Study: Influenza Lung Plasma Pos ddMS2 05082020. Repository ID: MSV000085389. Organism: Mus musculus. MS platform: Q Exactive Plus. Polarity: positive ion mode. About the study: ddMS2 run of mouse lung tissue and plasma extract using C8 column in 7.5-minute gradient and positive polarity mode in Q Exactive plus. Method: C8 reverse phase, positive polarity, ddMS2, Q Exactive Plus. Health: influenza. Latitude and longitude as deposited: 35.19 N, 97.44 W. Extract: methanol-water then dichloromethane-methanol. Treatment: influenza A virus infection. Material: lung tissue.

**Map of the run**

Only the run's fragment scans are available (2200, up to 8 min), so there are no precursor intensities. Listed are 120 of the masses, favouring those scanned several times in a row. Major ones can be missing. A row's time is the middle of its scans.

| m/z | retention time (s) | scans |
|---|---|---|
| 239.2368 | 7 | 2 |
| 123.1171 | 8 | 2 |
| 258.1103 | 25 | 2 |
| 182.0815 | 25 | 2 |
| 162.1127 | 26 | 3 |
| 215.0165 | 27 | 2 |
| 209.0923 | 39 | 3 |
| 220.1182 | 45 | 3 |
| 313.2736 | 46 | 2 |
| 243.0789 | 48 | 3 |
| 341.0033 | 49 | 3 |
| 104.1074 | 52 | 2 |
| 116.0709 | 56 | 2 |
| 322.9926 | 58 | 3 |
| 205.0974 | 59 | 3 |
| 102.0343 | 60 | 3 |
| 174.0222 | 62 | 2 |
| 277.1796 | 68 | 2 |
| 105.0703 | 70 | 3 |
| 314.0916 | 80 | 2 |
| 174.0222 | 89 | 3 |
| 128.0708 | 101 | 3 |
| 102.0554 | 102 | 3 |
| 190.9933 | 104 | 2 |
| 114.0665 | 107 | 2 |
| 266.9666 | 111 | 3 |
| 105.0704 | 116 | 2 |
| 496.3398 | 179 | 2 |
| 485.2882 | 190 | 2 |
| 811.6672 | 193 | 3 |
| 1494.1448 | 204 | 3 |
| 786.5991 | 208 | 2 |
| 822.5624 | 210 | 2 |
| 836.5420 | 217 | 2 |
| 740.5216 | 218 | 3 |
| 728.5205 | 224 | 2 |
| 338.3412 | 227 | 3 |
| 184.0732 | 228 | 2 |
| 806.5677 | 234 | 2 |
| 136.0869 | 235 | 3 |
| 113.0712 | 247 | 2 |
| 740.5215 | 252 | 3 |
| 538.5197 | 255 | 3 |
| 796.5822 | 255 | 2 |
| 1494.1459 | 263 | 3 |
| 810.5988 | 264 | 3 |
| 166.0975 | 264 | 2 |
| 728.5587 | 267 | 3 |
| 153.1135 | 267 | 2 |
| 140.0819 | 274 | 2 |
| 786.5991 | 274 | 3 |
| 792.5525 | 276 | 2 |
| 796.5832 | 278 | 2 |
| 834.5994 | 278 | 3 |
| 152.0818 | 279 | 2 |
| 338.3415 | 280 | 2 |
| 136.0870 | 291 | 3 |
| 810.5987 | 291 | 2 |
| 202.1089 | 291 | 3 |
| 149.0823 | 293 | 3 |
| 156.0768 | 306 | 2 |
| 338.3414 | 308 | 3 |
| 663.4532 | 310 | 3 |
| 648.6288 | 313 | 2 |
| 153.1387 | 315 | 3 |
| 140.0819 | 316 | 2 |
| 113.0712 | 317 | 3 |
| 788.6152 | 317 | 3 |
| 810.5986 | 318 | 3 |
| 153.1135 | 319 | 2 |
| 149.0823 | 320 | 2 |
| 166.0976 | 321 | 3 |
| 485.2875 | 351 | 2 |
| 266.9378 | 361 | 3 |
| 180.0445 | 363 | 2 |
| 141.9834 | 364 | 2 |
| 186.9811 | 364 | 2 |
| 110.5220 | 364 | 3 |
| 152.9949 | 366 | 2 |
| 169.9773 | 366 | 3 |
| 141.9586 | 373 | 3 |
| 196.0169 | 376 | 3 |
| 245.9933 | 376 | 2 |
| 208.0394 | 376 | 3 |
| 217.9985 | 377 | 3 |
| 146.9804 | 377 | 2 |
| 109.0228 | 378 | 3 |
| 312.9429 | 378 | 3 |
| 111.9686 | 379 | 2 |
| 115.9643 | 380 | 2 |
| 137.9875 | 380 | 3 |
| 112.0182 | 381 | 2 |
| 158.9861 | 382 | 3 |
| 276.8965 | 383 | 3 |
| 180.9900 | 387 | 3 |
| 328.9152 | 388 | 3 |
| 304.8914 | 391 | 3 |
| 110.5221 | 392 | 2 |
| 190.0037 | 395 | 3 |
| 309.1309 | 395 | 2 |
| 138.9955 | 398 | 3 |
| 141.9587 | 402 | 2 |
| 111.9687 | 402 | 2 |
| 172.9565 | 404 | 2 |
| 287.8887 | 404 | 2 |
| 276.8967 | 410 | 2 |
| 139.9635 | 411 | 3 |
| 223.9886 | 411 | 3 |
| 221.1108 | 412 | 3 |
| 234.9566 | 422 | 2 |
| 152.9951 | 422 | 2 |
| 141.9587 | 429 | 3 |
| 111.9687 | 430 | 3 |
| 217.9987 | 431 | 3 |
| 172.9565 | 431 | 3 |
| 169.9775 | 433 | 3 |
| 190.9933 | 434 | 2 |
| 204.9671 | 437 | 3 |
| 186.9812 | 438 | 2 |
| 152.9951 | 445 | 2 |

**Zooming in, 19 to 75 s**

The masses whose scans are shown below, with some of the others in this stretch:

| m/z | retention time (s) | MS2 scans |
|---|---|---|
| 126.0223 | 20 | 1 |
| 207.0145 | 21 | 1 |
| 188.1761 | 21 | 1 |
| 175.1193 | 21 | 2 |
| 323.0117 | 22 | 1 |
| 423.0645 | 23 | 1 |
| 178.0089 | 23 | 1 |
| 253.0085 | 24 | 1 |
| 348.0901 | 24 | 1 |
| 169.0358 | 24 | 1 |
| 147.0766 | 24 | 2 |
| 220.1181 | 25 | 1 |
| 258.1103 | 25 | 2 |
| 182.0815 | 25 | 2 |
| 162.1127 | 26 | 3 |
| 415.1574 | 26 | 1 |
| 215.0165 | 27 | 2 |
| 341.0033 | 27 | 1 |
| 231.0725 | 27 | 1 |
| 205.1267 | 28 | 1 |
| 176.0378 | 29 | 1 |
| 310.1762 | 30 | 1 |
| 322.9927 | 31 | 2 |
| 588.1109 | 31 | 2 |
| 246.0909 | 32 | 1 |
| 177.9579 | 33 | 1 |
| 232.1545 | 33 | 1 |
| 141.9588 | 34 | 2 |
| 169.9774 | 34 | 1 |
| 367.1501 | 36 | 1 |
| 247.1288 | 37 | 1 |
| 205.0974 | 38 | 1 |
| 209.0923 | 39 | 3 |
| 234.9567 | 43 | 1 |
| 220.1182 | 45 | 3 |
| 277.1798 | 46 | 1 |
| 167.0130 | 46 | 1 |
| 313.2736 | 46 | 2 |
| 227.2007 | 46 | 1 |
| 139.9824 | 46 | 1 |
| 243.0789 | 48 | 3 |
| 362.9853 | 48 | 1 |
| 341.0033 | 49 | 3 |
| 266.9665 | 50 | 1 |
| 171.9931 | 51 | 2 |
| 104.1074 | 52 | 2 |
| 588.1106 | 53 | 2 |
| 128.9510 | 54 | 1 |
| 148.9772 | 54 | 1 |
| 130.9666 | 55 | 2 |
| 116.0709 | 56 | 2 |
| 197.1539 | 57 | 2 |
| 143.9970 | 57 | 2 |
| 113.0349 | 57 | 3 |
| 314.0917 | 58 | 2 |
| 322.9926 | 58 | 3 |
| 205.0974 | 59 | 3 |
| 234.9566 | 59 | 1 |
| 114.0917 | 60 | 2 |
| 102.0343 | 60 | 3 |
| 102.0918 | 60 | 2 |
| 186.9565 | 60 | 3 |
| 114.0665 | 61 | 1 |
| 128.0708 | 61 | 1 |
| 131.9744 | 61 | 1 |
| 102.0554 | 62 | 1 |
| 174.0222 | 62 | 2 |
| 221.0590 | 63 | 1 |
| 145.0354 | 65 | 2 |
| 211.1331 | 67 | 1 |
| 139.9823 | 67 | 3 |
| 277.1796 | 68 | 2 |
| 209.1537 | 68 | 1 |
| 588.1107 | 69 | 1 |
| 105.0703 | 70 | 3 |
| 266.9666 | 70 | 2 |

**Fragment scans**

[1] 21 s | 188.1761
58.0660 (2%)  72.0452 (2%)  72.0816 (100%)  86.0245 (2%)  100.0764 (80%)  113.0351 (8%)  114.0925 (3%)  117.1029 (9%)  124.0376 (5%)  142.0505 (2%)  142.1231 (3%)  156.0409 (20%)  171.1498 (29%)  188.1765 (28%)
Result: C9H22N3O+; most likely C9H21N3O as [M+H]+. No structure assigned.
Structure candidates for C9H21N3O [M+H]+, most likely first: 0.22 N1-Acetylspermidine, CC(=O)NCCCNCCCCN; 0.15 5-amino-N-(4-aminobutyl)pentanamide, NCCCCNC(=O)CCCCN; 0.63 none of these
Peak assignments: 72.0816 C4H10N+ (loss of C5H12N2O); 100.0764 C5H10NO+ (loss of C4H12N2); 117.1029 C5H13N2O+ (loss of C4H9N); 171.1498 C9H19N2O+ (loss of NH3); 188.1765 C9H22N3O+ (precursor)

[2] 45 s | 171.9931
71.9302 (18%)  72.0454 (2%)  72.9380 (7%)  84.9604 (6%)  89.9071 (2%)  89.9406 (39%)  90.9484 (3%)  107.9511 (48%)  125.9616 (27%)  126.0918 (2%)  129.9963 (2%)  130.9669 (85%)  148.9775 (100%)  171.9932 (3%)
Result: Likely inorganic or metal-containing ion.

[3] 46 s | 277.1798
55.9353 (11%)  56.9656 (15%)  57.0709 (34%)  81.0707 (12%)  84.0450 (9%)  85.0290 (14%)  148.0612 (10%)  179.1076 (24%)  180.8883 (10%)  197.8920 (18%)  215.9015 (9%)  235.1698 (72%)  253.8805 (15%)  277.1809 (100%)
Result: Tentative composition C17H25O3+.
Structure candidates for C17H24O3 [M+H]+, most likely first: 0.46 (2,6-ditert-butyl-4-formylphenyl) acetate, CC(=O)Oc1c(C(C)(C)C)cc(C=O)cc1C(C)(C)C; 0.54 none of these
Peak assignments: 57.0709 C4H9+; 81.0707 C6H9+ (loss of C11H16O3); 85.0290 C4H5O2+ (loss of C13H20O); 179.1076 C11H15O2+ (loss of C6H10O); 235.1698 C15H23O2+ (loss of C2H2O); 277.1809 C17H25O3+ (precursor)

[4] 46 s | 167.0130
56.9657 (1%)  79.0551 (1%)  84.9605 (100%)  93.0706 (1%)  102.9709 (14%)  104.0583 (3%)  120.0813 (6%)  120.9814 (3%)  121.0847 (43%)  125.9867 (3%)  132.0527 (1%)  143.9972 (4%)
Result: Likely inorganic or metal-containing ion. A better scan would help confirm this.

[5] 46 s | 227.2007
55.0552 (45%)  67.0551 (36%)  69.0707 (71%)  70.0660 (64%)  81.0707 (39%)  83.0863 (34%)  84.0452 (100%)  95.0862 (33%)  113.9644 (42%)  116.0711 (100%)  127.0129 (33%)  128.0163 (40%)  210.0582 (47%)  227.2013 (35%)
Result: Small ions: 95.0862 C7H11+, 83.0863 C6H11+, 81.0707 C6H9+, 69.0707 C5H9+, 67.0551 C5H7+, 55.0552 C4H7+.

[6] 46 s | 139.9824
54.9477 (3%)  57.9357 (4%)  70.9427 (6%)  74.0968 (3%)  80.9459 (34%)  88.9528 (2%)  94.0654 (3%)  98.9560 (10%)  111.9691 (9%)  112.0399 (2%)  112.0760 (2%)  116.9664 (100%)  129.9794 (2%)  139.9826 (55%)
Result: Likely inorganic or metal-containing ion.

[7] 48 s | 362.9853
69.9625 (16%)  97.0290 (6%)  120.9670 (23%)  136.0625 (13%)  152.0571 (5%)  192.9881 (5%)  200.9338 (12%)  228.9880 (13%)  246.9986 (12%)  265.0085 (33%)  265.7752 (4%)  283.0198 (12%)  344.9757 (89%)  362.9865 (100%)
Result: Ion formula C6H14NaO12P2+; adduct and structure open. A better scan would help confirm this.
Structure candidates for C6H14O12P2 [M+Na]+, most likely first: 0.15 Fructose 1,6-biphosphate, O=C(C(O)COP(=O)(O)O)C(O)C(O)COP(=O)(O)O; 0.04 1,6-di-O-phosphono-fructose, O=C(COP(=O)(O)O)C(O)C(O)C(O)COP(=O)(O)O; 0.81 none of these
Peak assignments: 97.0290 C5H5O2+; 192.9881 C3H7NaO6P+ (loss of C3H7O6P); 200.9338 H4NaO7P2+ (loss of C6H10O5); 228.9880 CH11O9P2+ (loss of C5H3NaO3); 283.0198 C6H13NaO9P+ (loss of HPO3); 344.9757 C6H12NaO11P2+ (loss of H2O); 362.9865 C6H14NaO12P2+ (precursor)

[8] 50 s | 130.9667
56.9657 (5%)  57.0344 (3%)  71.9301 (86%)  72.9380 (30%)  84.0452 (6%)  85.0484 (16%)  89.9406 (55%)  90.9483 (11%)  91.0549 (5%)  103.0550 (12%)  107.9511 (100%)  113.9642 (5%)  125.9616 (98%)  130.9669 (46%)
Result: Likely inorganic or metal-containing ion.

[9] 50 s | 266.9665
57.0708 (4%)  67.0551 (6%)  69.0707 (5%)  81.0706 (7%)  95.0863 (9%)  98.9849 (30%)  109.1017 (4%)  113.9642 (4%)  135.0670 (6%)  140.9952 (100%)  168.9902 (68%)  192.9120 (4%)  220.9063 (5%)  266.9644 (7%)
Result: [M+H]+ of C3H8O10P2; best candidate, uncertain: 2,3-Bisphosphoglyceric acid, O=C(O)C(COP(=O)(O)O)OP(=O)(O)O. Likely class: Organic phosphonic acids and derivatives.
Structure candidates for C3H8O10P2 [M+H]+, most likely first: 0.64 2,3-Bisphosphoglyceric acid, O=C(O)C(COP(=O)(O)O)OP(=O)(O)O; 0.09 1,3-Bisphosphoglyceric acid, O=C(OP(=O)(O)O)C(O)COP(=O)(O)O; 0.03 (1,2-dihydroxy-3-oxo-3-phosphonooxypropyl)phosphonic acid, O=C(OP(=O)(O)O)C(O)C(O)P(=O)(O)O; 0.24 none of these
Peak assignments: 98.9849 H4O4P+ (loss of C3H5O6P); 140.9952 C2H6O5P+ (loss of CH3O5P); 168.9902 C3H6O6P+ (loss of H3PO4)

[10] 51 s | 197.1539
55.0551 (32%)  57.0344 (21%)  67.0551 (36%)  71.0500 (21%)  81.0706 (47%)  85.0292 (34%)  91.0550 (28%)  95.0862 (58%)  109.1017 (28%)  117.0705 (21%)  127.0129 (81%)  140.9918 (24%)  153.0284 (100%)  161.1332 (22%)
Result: Ion formula C12H21O2+; adduct and structure open.
Peak assignments: 55.0551 C4H7+ (loss of C8H14O2); 57.0344 C3H5O+ (loss of C9H16O); 67.0551 C5H7+ (loss of C7H14O2); 71.0500 C4H7O+ (loss of C8H14O); 81.0706 C6H9+ (loss of C6H12O2); 85.0292 C4H5O2+ (loss of C8H16); 91.0550 C7H7+; 95.0862 C7H11+ (loss of C5H10O2); 109.1017 C8H13+ (loss of C4H8O2); 117.0705 C9H9+; 161.1332 C12H17+ (loss of 2 H2O)

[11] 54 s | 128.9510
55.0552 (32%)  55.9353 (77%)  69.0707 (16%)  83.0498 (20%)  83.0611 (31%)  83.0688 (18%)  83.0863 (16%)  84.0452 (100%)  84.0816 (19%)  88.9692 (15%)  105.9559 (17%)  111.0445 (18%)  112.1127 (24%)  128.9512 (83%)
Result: Unknown.

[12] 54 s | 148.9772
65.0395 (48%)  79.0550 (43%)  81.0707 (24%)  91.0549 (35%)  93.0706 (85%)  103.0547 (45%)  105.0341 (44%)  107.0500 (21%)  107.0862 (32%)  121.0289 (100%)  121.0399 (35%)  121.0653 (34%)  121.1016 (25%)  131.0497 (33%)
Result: Unknown.

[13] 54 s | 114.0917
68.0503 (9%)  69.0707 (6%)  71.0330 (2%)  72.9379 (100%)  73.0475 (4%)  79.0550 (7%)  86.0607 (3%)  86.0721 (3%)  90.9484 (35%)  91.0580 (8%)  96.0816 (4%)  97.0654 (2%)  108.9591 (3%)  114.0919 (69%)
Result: Ion formula C6H12NO+; adduct and structure open. Some main peaks are unassigned, so the spectrum may be mixed.

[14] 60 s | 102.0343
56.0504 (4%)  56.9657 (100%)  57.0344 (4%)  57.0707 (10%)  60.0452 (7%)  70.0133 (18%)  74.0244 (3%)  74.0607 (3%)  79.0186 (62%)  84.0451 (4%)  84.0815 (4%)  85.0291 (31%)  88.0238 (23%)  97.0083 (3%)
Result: Unknown.

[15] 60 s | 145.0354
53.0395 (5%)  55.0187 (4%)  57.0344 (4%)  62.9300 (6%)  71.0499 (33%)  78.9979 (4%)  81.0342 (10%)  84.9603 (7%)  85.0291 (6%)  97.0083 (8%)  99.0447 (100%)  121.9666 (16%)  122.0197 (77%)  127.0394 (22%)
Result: Unknown.

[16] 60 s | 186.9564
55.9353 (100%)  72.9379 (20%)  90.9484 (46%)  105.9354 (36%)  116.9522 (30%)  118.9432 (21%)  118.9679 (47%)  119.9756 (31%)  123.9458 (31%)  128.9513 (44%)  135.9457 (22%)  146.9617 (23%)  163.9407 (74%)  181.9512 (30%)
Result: Likely inorganic or metal-containing ion.

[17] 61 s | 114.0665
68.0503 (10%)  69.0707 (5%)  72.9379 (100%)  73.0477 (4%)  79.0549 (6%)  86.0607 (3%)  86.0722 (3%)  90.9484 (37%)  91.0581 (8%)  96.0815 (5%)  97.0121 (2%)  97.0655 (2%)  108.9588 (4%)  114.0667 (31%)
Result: Ion formula C4H8N3O+; adduct and structure open. A better scan would help confirm this.

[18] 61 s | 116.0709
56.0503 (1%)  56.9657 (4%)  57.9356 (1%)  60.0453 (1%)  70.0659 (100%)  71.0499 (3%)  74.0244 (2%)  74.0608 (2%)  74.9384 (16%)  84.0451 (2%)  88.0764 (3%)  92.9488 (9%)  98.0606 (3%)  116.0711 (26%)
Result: [M+H]+ of C5H9NO2, probably Proline, O=C(O)C1CCCN1.
Structure candidates for C5H9NO2 [M+H]+, most likely first: 0.78 Proline, O=C(O)C1CCCN1; 0.03 2-(prop-1-enylamino)acetic acid, CC=CNCC(=O)O; 0.19 none of these
Peak assignments: 70.0659 C4H8N+ pyrrolinium (proline/pyrrolidine immonium); 116.0711 C5H10NO2+ (precursor)

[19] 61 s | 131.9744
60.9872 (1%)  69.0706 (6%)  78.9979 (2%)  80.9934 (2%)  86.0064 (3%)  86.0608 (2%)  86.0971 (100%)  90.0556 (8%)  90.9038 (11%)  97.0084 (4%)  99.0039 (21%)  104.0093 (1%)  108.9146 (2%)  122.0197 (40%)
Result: No annotation.

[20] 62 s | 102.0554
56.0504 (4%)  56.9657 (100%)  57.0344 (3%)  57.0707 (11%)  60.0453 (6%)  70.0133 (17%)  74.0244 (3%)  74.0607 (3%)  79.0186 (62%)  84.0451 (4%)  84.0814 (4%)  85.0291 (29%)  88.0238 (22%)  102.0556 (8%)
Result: Tentative composition C4H8NO2+. Some main peaks are unassigned, so the spectrum may be mixed.

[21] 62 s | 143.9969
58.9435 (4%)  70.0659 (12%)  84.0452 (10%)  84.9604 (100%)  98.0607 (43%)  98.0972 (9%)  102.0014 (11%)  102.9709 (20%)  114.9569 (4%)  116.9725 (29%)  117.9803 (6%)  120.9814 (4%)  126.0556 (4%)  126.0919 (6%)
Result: Probably not a sample metabolite as such: calcium adduct ion, CaC4H5N2Na+. A better scan would help confirm this.

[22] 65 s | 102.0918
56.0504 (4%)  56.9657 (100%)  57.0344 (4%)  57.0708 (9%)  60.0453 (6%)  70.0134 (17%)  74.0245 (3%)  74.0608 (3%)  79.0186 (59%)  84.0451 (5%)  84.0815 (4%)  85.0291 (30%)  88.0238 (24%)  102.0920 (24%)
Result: Ion formula C5H12NO+; adduct and structure open. A better scan would help confirm this. Some main peaks are unassigned, so the spectrum may be mixed.

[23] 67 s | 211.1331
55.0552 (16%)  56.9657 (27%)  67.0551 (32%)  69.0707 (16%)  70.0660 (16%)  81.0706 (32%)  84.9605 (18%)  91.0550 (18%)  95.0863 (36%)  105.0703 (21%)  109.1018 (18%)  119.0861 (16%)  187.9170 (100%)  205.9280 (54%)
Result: Small ions: 119.0861 C9H11+, 109.1018 C8H13+, 105.0703 C8H9+, 95.0863 C7H11+, 91.0550 C7H7+, 81.0706 C6H9+, 69.0707 C5H9+, 67.0551 C5H7+, 55.0552 C4H7+. Possible markers: 91.0550 (benzyl or tropylium).

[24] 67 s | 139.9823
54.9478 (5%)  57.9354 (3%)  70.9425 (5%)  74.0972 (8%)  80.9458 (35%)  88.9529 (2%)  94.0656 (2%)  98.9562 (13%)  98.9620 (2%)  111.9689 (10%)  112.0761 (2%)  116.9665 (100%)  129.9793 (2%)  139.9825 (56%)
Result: Likely inorganic or metal-containing ion.

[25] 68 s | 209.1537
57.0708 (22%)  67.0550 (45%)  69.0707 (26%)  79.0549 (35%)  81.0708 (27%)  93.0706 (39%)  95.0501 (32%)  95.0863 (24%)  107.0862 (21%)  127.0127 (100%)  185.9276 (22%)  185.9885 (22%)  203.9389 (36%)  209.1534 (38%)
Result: Tentative composition C13H21O2+.
Peak assignments: 57.0708 C4H9+ (loss of C9H12O2); 67.0550 C5H7+ (loss of C8H14O2); 69.0707 C5H9+ (loss of C8H12O2); 79.0549 C6H7+ (loss of C7H14O2); 81.0708 C6H9+ (loss of C7H12O2); 93.0706 C7H9+ (loss of C6H12O2); 95.0501 C6H7O+ (loss of C7H14O); 95.0863 C7H11+ (loss of C6H10O2); 107.0862 C8H11+ (loss of C5H10O2); 209.1534 C13H21O2+ (precursor)

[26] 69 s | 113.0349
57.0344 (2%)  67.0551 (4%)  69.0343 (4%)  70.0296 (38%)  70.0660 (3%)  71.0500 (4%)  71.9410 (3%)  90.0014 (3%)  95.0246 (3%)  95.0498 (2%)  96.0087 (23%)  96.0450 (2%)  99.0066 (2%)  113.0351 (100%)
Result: [M+H]+ of C4H4N2O2, probably Uracil, O=c1cc[nH]c(=O)[nH]1. Likely class: Diazines.
Structure candidates for C4H4N2O2 [M+H]+, most likely first: 0.78 Uracil, O=c1cc[nH]c(=O)[nH]1; 0.22 none of these
Peak assignments: 57.0344 C3H5O+ (loss of CN2O); 70.0296 C3H4NO+ (loss of HNCO); 95.0246 C4H3N2O+ (loss of H2O); 96.0087 C4H2NO2+ (loss of NH3); 113.0351 C4H5N2O2+ (precursor)

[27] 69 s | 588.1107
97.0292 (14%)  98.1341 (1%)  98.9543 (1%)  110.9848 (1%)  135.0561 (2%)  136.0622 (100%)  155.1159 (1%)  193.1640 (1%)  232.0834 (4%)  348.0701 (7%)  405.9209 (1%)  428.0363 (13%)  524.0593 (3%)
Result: Likely CCOC1OC(COP(=O)(O)OP(=O)(O)OCC2OC(n3cnc4c(N)ncnc43)C(O)C2O)C(O)C1O or a close isomer (C17H27N5O14P2, [M+H]+).
Peak assignments: 97.0292 C5H5O2+

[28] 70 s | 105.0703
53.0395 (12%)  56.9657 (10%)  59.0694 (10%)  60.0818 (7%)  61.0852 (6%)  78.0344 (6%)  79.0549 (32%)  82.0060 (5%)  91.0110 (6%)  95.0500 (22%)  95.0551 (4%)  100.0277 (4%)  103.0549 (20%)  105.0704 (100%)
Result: Ion formula C8H9+; adduct and structure open.

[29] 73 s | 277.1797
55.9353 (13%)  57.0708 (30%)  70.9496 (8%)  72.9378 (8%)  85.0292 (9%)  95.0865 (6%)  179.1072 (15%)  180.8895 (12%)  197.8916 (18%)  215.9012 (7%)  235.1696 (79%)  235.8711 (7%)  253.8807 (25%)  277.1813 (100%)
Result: Tentative composition C17H25O3+.
Structure candidates for C17H24O3 [M+H]+, most likely first: 0.46 (2,6-ditert-butyl-4-formylphenyl) acetate, CC(=O)Oc1c(C(C)(C)C)cc(C=O)cc1C(C)(C)C; 0.54 none of these
Peak assignments: 57.0708 C4H9+; 85.0292 C4H5O2+ (loss of C13H20O); 95.0865 C7H11+ (loss of C10H14O3); 179.1072 C11H15O2+ (loss of C6H10O); 235.1696 C15H23O2+ (loss of C2H2O); 277.1813 C17H25O3+ (precursor)

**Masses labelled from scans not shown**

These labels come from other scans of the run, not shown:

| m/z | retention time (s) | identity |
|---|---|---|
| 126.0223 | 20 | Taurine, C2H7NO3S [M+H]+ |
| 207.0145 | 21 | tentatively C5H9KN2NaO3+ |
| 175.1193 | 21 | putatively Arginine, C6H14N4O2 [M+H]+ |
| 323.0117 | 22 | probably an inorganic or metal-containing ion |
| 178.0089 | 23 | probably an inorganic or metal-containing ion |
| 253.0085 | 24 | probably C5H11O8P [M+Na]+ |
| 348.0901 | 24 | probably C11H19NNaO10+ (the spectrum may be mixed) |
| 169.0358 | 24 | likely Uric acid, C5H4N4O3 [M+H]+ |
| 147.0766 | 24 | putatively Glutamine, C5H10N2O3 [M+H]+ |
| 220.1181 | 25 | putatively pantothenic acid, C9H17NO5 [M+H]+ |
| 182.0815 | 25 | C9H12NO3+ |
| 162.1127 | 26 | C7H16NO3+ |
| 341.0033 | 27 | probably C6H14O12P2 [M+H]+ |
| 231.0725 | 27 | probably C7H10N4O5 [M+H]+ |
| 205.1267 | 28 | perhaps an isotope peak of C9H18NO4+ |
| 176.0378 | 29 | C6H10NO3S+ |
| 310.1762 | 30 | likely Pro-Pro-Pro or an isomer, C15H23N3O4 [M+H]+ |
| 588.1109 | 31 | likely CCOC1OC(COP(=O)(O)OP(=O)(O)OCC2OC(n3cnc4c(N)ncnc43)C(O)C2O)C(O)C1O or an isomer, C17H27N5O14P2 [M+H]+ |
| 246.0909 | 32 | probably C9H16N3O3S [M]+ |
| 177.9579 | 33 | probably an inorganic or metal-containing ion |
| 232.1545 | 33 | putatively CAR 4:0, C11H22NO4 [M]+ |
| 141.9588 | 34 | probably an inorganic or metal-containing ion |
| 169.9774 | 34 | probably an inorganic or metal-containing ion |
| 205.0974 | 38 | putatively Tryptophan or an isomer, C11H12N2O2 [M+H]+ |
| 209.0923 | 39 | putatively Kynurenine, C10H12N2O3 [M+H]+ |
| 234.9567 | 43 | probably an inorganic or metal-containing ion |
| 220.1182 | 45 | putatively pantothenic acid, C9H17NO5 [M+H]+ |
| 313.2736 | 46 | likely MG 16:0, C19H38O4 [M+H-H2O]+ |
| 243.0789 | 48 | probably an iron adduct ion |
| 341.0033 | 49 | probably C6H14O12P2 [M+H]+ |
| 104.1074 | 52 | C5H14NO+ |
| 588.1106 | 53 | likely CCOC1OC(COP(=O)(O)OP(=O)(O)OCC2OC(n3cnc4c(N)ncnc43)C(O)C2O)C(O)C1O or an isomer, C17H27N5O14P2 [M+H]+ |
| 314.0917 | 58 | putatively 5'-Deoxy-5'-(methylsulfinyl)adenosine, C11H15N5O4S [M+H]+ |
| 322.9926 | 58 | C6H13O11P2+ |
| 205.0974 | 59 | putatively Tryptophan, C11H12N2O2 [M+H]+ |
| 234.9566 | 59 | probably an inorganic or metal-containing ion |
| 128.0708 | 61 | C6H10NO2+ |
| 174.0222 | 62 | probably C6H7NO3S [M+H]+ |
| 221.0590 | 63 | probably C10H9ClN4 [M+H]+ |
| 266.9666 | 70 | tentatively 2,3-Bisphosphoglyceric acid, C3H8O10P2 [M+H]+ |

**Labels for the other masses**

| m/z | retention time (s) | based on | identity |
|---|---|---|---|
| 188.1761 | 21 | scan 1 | probably C9H21N3O [M+H]+ |
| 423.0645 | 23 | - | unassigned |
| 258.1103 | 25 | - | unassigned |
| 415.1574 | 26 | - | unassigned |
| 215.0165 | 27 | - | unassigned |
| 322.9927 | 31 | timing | probably [M+H-H2O]+ of the molecule that gives 341.0033 (C6H14O12P2) |
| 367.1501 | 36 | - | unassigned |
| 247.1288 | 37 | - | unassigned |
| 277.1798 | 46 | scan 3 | tentatively C17H25O3+ |
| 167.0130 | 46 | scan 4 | probably an inorganic or metal-containing ion |
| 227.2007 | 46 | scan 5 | unassigned |
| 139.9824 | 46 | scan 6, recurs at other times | probably an inorganic or metal-containing ion (perhaps background, or a peak's tail) |
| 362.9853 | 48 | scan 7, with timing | probably [M+Na]+ of the molecule that gives 341.0033 (C6H14O12P2) |
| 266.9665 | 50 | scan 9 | tentatively 2,3-Bisphosphoglyceric acid, C3H8O10P2 [M+H]+ |
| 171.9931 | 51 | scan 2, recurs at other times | probably an inorganic or metal-containing ion (perhaps background, or a peak's tail) |
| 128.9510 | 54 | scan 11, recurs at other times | unassigned (perhaps background, or a peak's tail) |
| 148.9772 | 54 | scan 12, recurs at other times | unassigned (perhaps background, or a peak's tail) |
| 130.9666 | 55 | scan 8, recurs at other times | probably an inorganic or metal-containing ion (perhaps background, or a peak's tail) |
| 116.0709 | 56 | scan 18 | likely Proline, C5H9NO2 [M+H]+ |
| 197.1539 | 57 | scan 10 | C12H21O2+ |
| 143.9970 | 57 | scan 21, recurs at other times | probably a calcium adduct ion (perhaps background, or a peak's tail) |
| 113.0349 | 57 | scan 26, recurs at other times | likely Uracil, C4H4N2O2 [M+H]+ (perhaps background, or a peak's tail) |
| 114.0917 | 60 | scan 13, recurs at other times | probably C6H12NO+ (the spectrum may be mixed) (perhaps background, or a peak's tail) |
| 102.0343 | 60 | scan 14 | unassigned |
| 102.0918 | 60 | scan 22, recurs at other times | probably C5H12NO+ (the spectrum may be mixed) (perhaps background, or a peak's tail) |
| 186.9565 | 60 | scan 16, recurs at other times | probably an inorganic or metal-containing ion (perhaps background, or a peak's tail) |
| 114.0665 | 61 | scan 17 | probably C4H8N3O+ |
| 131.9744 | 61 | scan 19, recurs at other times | unassigned (perhaps background, or a peak's tail) |
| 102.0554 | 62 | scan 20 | tentatively C4H8NO2+ (the spectrum may be mixed) |
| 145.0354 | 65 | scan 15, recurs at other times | unassigned (perhaps background, or a peak's tail) |
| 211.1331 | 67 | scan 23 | unassigned |
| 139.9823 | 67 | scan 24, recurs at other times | probably an inorganic or metal-containing ion (perhaps background, or a peak's tail) |
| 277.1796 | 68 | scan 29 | tentatively C17H25O3+ |
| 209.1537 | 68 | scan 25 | tentatively C13H21O2+ |
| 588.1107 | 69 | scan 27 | likely CCOC1OC(COP(=O)(O)OP(=O)(O)OCC2OC(n3cnc4c(N)ncnc43)C(O)C2O)C(O)C1O or an isomer, C17H27N5O14P2 [M+H]+ |
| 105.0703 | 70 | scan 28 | probably C8H9+ |

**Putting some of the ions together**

- At 27 s, 2 masses probably come from one molecule, C6H14O12P2: 341.0033 [M+H]+ and 322.9927 [M+H-H2O]+.
- At 49 s, 2 masses probably come from one molecule, C6H14O12P2: 341.0033 [M+H]+ and 362.9853 [M+Na]+.